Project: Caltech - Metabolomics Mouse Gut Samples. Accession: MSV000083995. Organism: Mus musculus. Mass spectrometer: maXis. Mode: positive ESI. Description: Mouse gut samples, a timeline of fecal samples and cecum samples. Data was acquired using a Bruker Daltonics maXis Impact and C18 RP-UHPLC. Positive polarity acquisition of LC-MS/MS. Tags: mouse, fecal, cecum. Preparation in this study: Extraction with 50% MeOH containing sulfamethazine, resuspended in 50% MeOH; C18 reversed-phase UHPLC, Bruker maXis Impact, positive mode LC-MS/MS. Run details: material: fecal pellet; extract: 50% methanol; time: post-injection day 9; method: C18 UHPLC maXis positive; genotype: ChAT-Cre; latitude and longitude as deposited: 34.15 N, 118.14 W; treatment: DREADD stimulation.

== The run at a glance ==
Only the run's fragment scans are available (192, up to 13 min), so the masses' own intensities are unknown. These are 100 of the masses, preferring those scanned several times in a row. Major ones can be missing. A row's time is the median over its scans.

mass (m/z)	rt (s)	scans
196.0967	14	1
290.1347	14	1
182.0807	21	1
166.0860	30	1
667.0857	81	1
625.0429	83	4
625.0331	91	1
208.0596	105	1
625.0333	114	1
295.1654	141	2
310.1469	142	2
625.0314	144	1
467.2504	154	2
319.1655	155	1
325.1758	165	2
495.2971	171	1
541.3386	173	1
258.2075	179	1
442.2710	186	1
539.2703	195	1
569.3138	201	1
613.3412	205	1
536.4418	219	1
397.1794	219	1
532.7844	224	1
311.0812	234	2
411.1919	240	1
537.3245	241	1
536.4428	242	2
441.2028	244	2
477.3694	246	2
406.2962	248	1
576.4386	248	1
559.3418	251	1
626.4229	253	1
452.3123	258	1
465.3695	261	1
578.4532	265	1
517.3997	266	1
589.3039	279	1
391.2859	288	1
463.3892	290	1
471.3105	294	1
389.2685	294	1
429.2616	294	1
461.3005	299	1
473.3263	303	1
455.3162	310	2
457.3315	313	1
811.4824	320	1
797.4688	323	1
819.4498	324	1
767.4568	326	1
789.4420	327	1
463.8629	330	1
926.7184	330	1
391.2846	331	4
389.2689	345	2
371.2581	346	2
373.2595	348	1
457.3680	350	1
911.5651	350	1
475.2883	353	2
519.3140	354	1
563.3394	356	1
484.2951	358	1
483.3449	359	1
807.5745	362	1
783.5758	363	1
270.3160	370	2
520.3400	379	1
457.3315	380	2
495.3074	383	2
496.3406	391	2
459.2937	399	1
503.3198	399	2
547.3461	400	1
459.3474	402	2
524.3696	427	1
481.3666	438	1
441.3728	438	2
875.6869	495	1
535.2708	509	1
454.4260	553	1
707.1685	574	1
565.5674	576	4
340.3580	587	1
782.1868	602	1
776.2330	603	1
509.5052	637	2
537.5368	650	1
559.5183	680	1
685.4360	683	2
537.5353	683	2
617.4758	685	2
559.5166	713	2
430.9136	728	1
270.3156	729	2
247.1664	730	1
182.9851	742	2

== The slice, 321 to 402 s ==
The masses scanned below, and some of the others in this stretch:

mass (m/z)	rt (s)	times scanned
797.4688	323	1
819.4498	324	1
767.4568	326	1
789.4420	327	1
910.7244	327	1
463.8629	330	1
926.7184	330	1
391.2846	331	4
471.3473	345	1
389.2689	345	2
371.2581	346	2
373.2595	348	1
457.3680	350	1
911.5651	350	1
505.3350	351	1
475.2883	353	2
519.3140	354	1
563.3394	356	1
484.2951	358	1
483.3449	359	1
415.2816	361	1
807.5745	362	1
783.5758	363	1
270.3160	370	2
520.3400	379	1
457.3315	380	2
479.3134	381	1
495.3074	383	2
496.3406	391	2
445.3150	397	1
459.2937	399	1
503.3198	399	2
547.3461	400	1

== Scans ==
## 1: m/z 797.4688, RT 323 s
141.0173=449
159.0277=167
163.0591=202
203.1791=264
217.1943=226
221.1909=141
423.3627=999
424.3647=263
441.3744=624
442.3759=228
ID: Composition C42H69O14+; not identified further.

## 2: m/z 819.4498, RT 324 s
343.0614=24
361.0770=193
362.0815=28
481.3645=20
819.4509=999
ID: Composition C42H68NaO14+; not identified further.

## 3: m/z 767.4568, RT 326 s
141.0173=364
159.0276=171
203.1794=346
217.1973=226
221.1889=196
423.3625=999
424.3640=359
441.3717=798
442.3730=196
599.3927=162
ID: Composition C41H67O13+; not identified further.
Peak formulas, by exact mass:
- 599.3927: C36H55O7+
- 441.3717: C30H49O2+
- 221.1889: C15H25O+
- 203.1794: C15H23+
- 159.0276: C6H7O5+
- 141.0173: C6H5O4+

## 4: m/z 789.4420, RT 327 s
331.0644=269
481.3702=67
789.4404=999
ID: [M+Na]+ of C41H66O13; a weak lead is Soyasaponin IV, CC1(C)CC(O)C2(C)CCC3(C)C(=CCC4C5(C)CCC(OC6OC(C(=O)O)C(O)C(O)C6OC6OCC(O)C(O)C6O)C(C)(CO)C5CCC43C)C2C1 or something close to it. This scan alone may not settle the call.
Structure candidates for C41H66O13 [M+Na]+, most likely first:
- Soyasaponin IV, CC1(C)CC(O)C2(C)CCC3(C)C(=CCC4C5(C)CCC(OC6OC(C(=O)O)C(O)C(O)C6OC6OCC(O)C(O)C6O)C(C)(CO)C5CCC43C)C2C1 19%
- something else 81%
Peak formulas, by exact mass:
- 789.4404: precursor
- 481.3702: C25H53O8+
- 331.0644: C13H15O10+

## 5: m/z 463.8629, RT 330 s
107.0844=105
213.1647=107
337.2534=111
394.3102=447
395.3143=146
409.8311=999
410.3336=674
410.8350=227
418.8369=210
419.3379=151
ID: Formula: undetermined. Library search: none.

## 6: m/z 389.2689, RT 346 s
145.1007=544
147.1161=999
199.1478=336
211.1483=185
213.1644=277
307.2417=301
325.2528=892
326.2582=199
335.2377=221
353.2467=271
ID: Tentatively 3,12-Diketocholanic acid, CC(CCC(=O)O)C1CCC2C3CCC4CC(=O)CCC4(C)C3CC(=O)C12C (C24H36O4, [M+H]+). Class: Steroids and steroid derivatives.
Structure candidates for C24H36O4 [M+H]+, most likely first:
- 3,12-Diketocholanic acid, CC(CCC(=O)O)C1CCC2C3CCC4CC(=O)CCC4(C)C3CC(=O)C12C 69%
- 7,12-Dioxo-5beta-cholan-24-oic acid, CC(CCC(=O)O)C1CCC2C3C(=O)CC4CCCCC4(C)C3CC(=O)C12C 3%
- something else 28%
Peak formulas, by exact mass:
- 353.2467: C24H33O2+ loss of 2 H2O
- 307.2417: C23H31+
- 211.1483: C16H19+
- 199.1478: C15H19+
- 147.1161: C11H15+
- 145.1007: C11H13+

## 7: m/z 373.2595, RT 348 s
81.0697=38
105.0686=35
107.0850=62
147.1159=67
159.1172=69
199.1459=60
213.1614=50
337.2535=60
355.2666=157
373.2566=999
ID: Low-mass fragments fit 147.1159 C11H15+, 107.0850 C8H11+, 81.0697 C6H9+. Formula: undetermined. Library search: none.

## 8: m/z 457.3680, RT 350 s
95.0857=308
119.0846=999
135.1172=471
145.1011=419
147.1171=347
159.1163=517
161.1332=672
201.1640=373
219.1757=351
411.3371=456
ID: Composition C30H49O3+; not identified further.

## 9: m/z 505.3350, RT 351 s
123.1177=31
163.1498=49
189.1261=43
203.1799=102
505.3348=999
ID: Ion formula probably C30H49O4S+.

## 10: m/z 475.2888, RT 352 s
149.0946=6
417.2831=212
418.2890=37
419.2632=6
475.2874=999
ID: Likely formula C22H44O9 ([M+Na]+, ion C22H44NaO9+). This scan alone may not settle the call.
Structure candidates for C22H44O9 [M+Na]+, most likely first:
- CCCCCCCCOCCOCCOCCOCCOCCOCCOCC(=O)O 33%
- something else 67%
Peak formulas, by exact mass:
- 475.2874: precursor
- 417.2831: C22H41O7+

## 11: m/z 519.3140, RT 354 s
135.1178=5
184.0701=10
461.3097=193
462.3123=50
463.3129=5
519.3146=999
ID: Tentatively CCCCCCCCOCCOCCOCCOCCOCCOCCOCCOCC(=O)O (C24H48O10, [M+Na]+). Class: Carboxylic acids and derivatives.
Structure candidates for C24H48O10 [M+Na]+, most likely first:
- CCCCCCCCOCCOCCOCCOCCOCCOCCOCCOCC(=O)O 60%
- something else 40%
Peak formulas, by exact mass:
- 519.3146: precursor
- 461.3097: C24H45O8+

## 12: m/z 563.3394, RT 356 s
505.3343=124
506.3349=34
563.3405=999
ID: Tentatively CCCCCCCCOCCOCCOCCOCCOCCOCCOCCOCCOCC(=O)O (C26H52O11, [M+Na]+). This scan alone may not settle the call.
Structure candidates for C26H52O11 [M+Na]+, most likely first:
- CCCCCCCCOCCOCCOCCOCCOCCOCCOCCOCCOCC(=O)O 60%
- something else 40%

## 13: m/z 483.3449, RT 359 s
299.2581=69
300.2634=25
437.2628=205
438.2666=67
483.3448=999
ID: Composition C29H48NaO4+; not identified further. Another ion of the same compound would help confirm this.

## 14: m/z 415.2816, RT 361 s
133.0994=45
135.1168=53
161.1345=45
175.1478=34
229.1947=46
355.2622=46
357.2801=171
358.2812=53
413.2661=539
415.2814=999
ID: Composition C24H40NaO4+; not identified further. This scan alone may not settle the call.

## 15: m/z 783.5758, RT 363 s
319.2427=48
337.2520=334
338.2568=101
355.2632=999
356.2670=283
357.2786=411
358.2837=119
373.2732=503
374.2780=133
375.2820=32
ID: [M+H]+ of C48H78O8; a weak lead is CC(CCC(=O)O)C1CCC2C3C(O)CC4CC(OC(=O)CCC(C)C5CCC6C7C(O)CC8CC(O)CCC8(C)C7CC(O)C56C)CCC4(C)C3CCC12C or something close to it.
Structure candidates for C48H78O8 [M+H]+, most likely first:
- CC(CCC(=O)O)C1CCC2C3C(O)CC4CC(OC(=O)CCC(C)C5CCC6C7C(O)CC8CC(O)CCC8(C)C7CC(O)C56C)CCC4(C)C3CCC12C 38%
- CC(CCC(=O)OC1CCC2(C)C(C1)CC(O)C1C2CC(O)C2(C)C(C(C)CCC(=O)O)CCC12)C1CCC2C3CCC4CC(O)CCC4(C)C3CC(O)C12C 10%
- CC(CCC(=O)OC1CCC2(C)C(C1)CC(O)C1C2CC(O)C2(C)C(C(C)CCC(=O)O)CCC12)C1CCC2C3C(O)CC4CC(O)CCC4(C)C3CCC12C 7%
- something else 45%
Peak formulas, by exact mass:
- 373.2732: C24H37O3+
- 357.2786: C24H37O2+
- 355.2632: C24H35O2+
- 337.2520: C24H33O+

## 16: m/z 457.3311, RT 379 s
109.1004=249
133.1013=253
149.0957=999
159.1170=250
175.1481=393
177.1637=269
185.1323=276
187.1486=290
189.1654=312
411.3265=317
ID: Likely formula C29H44O4 ([M+H]+, ion C29H45O4+).
Structure candidates for C29H44O4 [M+H]+, most likely first:
- 30-Norhederagenin, C=C1CCC2(C(=O)O)CCC3(C)C(=CCC4C5(C)CCC(O)C(C)(CO)C5CCC43C)C2C1 11%
- CC(C)=CCCC1=C2C(CC3(C)C2CC(O)C2C4(C)CCC(O)C(C)C4CCC23C)OC1=O 4%
- something else 85%
Peak formulas, by exact mass:
- 185.1323: C14H17+
- 177.1637: C13H21+
- 175.1481: C13H19+
- 159.1170: C12H15+
- 149.0957: C10H13O+
- 133.1013: C10H13+
- 109.1004: C8H13+

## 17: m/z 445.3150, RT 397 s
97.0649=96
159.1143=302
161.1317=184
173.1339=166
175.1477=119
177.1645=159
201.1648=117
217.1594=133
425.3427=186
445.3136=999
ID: Low-mass fragments fit 161.1317 C12H17+, 97.0649 C6H9O+. Formula: undetermined. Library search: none.

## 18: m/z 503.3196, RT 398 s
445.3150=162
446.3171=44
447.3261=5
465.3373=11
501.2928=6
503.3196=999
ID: Ion formula probably C24H48NaO9+. This scan alone may not settle the call.
Structure candidates for C24H48O9 [M+Na]+, most likely first:
- CCCCCCCCCCOCCOCCOCCOCCOCCOCCOCC(=O)O 29%
- something else 71%
Peak formulas, by exact mass:
- 503.3196: precursor
- 445.3150: C24H45O7+

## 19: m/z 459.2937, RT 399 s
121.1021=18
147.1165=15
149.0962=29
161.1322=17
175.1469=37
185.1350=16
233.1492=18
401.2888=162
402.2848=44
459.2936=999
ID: Ion formula probably C22H44NaO8+. This scan alone may not settle the call.
Structure candidates for C22H44O8 [M+Na]+, most likely first:
- CCCCCCCCCCOCCOCCOCCOCCOCCOCC(=O)O 29%
- something else 71%
Peak formulas, by exact mass:
- 459.2936: precursor
- 401.2888: C22H41O6+
- 175.1469: C13H19+
- 161.1322: C12H17+
- 149.0962: C10H13O+
- 147.1165: C11H15+

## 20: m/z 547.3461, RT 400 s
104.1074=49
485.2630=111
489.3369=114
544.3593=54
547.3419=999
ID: Ion formula probably C26H52NaO10+. This scan alone may not settle the call.

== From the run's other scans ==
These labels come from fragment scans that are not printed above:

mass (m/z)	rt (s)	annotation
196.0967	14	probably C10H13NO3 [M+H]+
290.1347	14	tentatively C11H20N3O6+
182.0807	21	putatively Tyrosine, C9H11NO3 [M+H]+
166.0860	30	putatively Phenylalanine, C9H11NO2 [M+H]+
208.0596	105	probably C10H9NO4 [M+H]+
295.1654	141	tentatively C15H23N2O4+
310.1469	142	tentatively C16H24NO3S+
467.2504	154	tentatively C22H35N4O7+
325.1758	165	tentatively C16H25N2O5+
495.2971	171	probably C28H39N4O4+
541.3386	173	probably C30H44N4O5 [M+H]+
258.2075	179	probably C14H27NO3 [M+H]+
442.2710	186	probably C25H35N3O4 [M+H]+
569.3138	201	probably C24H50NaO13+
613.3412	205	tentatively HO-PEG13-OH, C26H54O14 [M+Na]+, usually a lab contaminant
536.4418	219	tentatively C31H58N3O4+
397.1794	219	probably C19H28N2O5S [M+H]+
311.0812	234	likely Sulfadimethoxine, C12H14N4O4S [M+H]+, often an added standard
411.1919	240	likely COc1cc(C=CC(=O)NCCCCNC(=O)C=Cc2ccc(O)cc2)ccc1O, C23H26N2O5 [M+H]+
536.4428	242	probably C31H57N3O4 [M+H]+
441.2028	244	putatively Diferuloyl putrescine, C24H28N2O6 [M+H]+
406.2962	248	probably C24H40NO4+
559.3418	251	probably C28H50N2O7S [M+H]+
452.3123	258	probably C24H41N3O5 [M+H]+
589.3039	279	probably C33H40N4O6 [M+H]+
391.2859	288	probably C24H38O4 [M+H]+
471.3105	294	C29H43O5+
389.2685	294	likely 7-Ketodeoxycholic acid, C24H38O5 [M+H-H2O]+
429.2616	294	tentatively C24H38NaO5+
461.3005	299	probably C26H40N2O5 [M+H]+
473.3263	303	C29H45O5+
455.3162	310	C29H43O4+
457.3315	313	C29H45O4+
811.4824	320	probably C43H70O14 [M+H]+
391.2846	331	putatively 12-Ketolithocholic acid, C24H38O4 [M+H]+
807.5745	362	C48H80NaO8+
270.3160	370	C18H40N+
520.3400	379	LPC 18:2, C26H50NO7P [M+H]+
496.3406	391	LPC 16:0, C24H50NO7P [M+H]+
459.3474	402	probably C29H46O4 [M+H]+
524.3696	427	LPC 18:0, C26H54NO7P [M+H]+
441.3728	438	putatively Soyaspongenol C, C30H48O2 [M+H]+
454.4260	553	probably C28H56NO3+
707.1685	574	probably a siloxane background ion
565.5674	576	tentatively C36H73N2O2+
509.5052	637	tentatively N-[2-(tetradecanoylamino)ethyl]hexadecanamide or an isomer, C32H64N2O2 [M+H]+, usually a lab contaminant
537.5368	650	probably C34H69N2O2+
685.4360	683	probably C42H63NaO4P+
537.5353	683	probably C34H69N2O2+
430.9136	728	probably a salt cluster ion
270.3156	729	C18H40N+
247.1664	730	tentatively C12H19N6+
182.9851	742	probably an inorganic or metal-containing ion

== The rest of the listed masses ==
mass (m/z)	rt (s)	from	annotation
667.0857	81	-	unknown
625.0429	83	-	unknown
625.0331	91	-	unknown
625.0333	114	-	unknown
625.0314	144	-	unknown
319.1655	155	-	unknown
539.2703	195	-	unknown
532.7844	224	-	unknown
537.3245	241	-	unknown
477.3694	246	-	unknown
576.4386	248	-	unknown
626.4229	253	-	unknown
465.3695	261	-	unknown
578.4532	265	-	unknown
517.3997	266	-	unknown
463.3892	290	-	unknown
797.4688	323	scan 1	probably C42H69O14+
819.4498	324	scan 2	probably C42H68NaO14+
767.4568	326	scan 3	C41H67O13+
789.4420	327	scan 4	tentatively Soyasaponin IV or an isomer, C41H66O13 [M+Na]+
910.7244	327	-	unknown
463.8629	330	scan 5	unknown
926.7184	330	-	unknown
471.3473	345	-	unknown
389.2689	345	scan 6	tentatively 3,12-Diketocholanic acid, C24H36O4 [M+H]+
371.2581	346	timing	probably [M+H-H2O]+ of the molecule that gives 389.2689 (tentatively 3,12-Diketocholanic acid)
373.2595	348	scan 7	unknown
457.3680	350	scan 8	probably C30H49O3+
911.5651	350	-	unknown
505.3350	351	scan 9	tentatively C30H49O4S+
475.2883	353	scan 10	probably C22H44O9 [M+Na]+
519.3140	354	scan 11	tentatively CCCCCCCCOCCOCCOCCOCCOCCOCCOCCOCC(=O)O, C24H48O10 [M+Na]+, usually a lab contaminant
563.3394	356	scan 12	tentatively CCCCCCCCOCCOCCOCCOCCOCCOCCOCCOCCOCC(=O)O, C26H52O11 [M+Na]+, usually a lab contaminant
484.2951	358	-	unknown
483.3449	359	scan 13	probably C29H48NaO4+
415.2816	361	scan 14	probably C24H40NaO4+
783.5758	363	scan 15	tentatively CC(CCC(=O)O)C1CCC2C3C(O)CC4CC(OC(=O)CCC(C)C5CCC6C7C(O)CC8CC(O)CCC8(C)C7CC(O)C56C)CCC4(C)C3CCC12C or an isomer, C48H78O8 [M+H]+
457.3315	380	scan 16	probably C29H44O4 [M+H]+
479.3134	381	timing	probably [M+Na]+ of the molecule that gives 457.3315 (C29H44O4)
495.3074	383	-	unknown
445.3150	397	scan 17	unknown
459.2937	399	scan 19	tentatively C22H44NaO8+
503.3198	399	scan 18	tentatively C24H48NaO9+
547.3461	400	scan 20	tentatively C26H52NaO10+
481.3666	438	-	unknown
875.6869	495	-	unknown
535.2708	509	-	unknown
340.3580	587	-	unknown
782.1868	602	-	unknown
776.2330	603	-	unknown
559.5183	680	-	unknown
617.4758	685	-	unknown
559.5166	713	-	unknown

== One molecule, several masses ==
- At 345 s, 2 masses probably come from one molecule, tentatively 3,12-Diketocholanic acid (C24H36O4): 389.2689 [M+H]+ and 371.2581 [M+H-H2O]+.
- At 380 s, 2 masses probably come from one molecule, C29H44O4: 457.3315 [M+H]+ and 479.3134 [M+Na]+.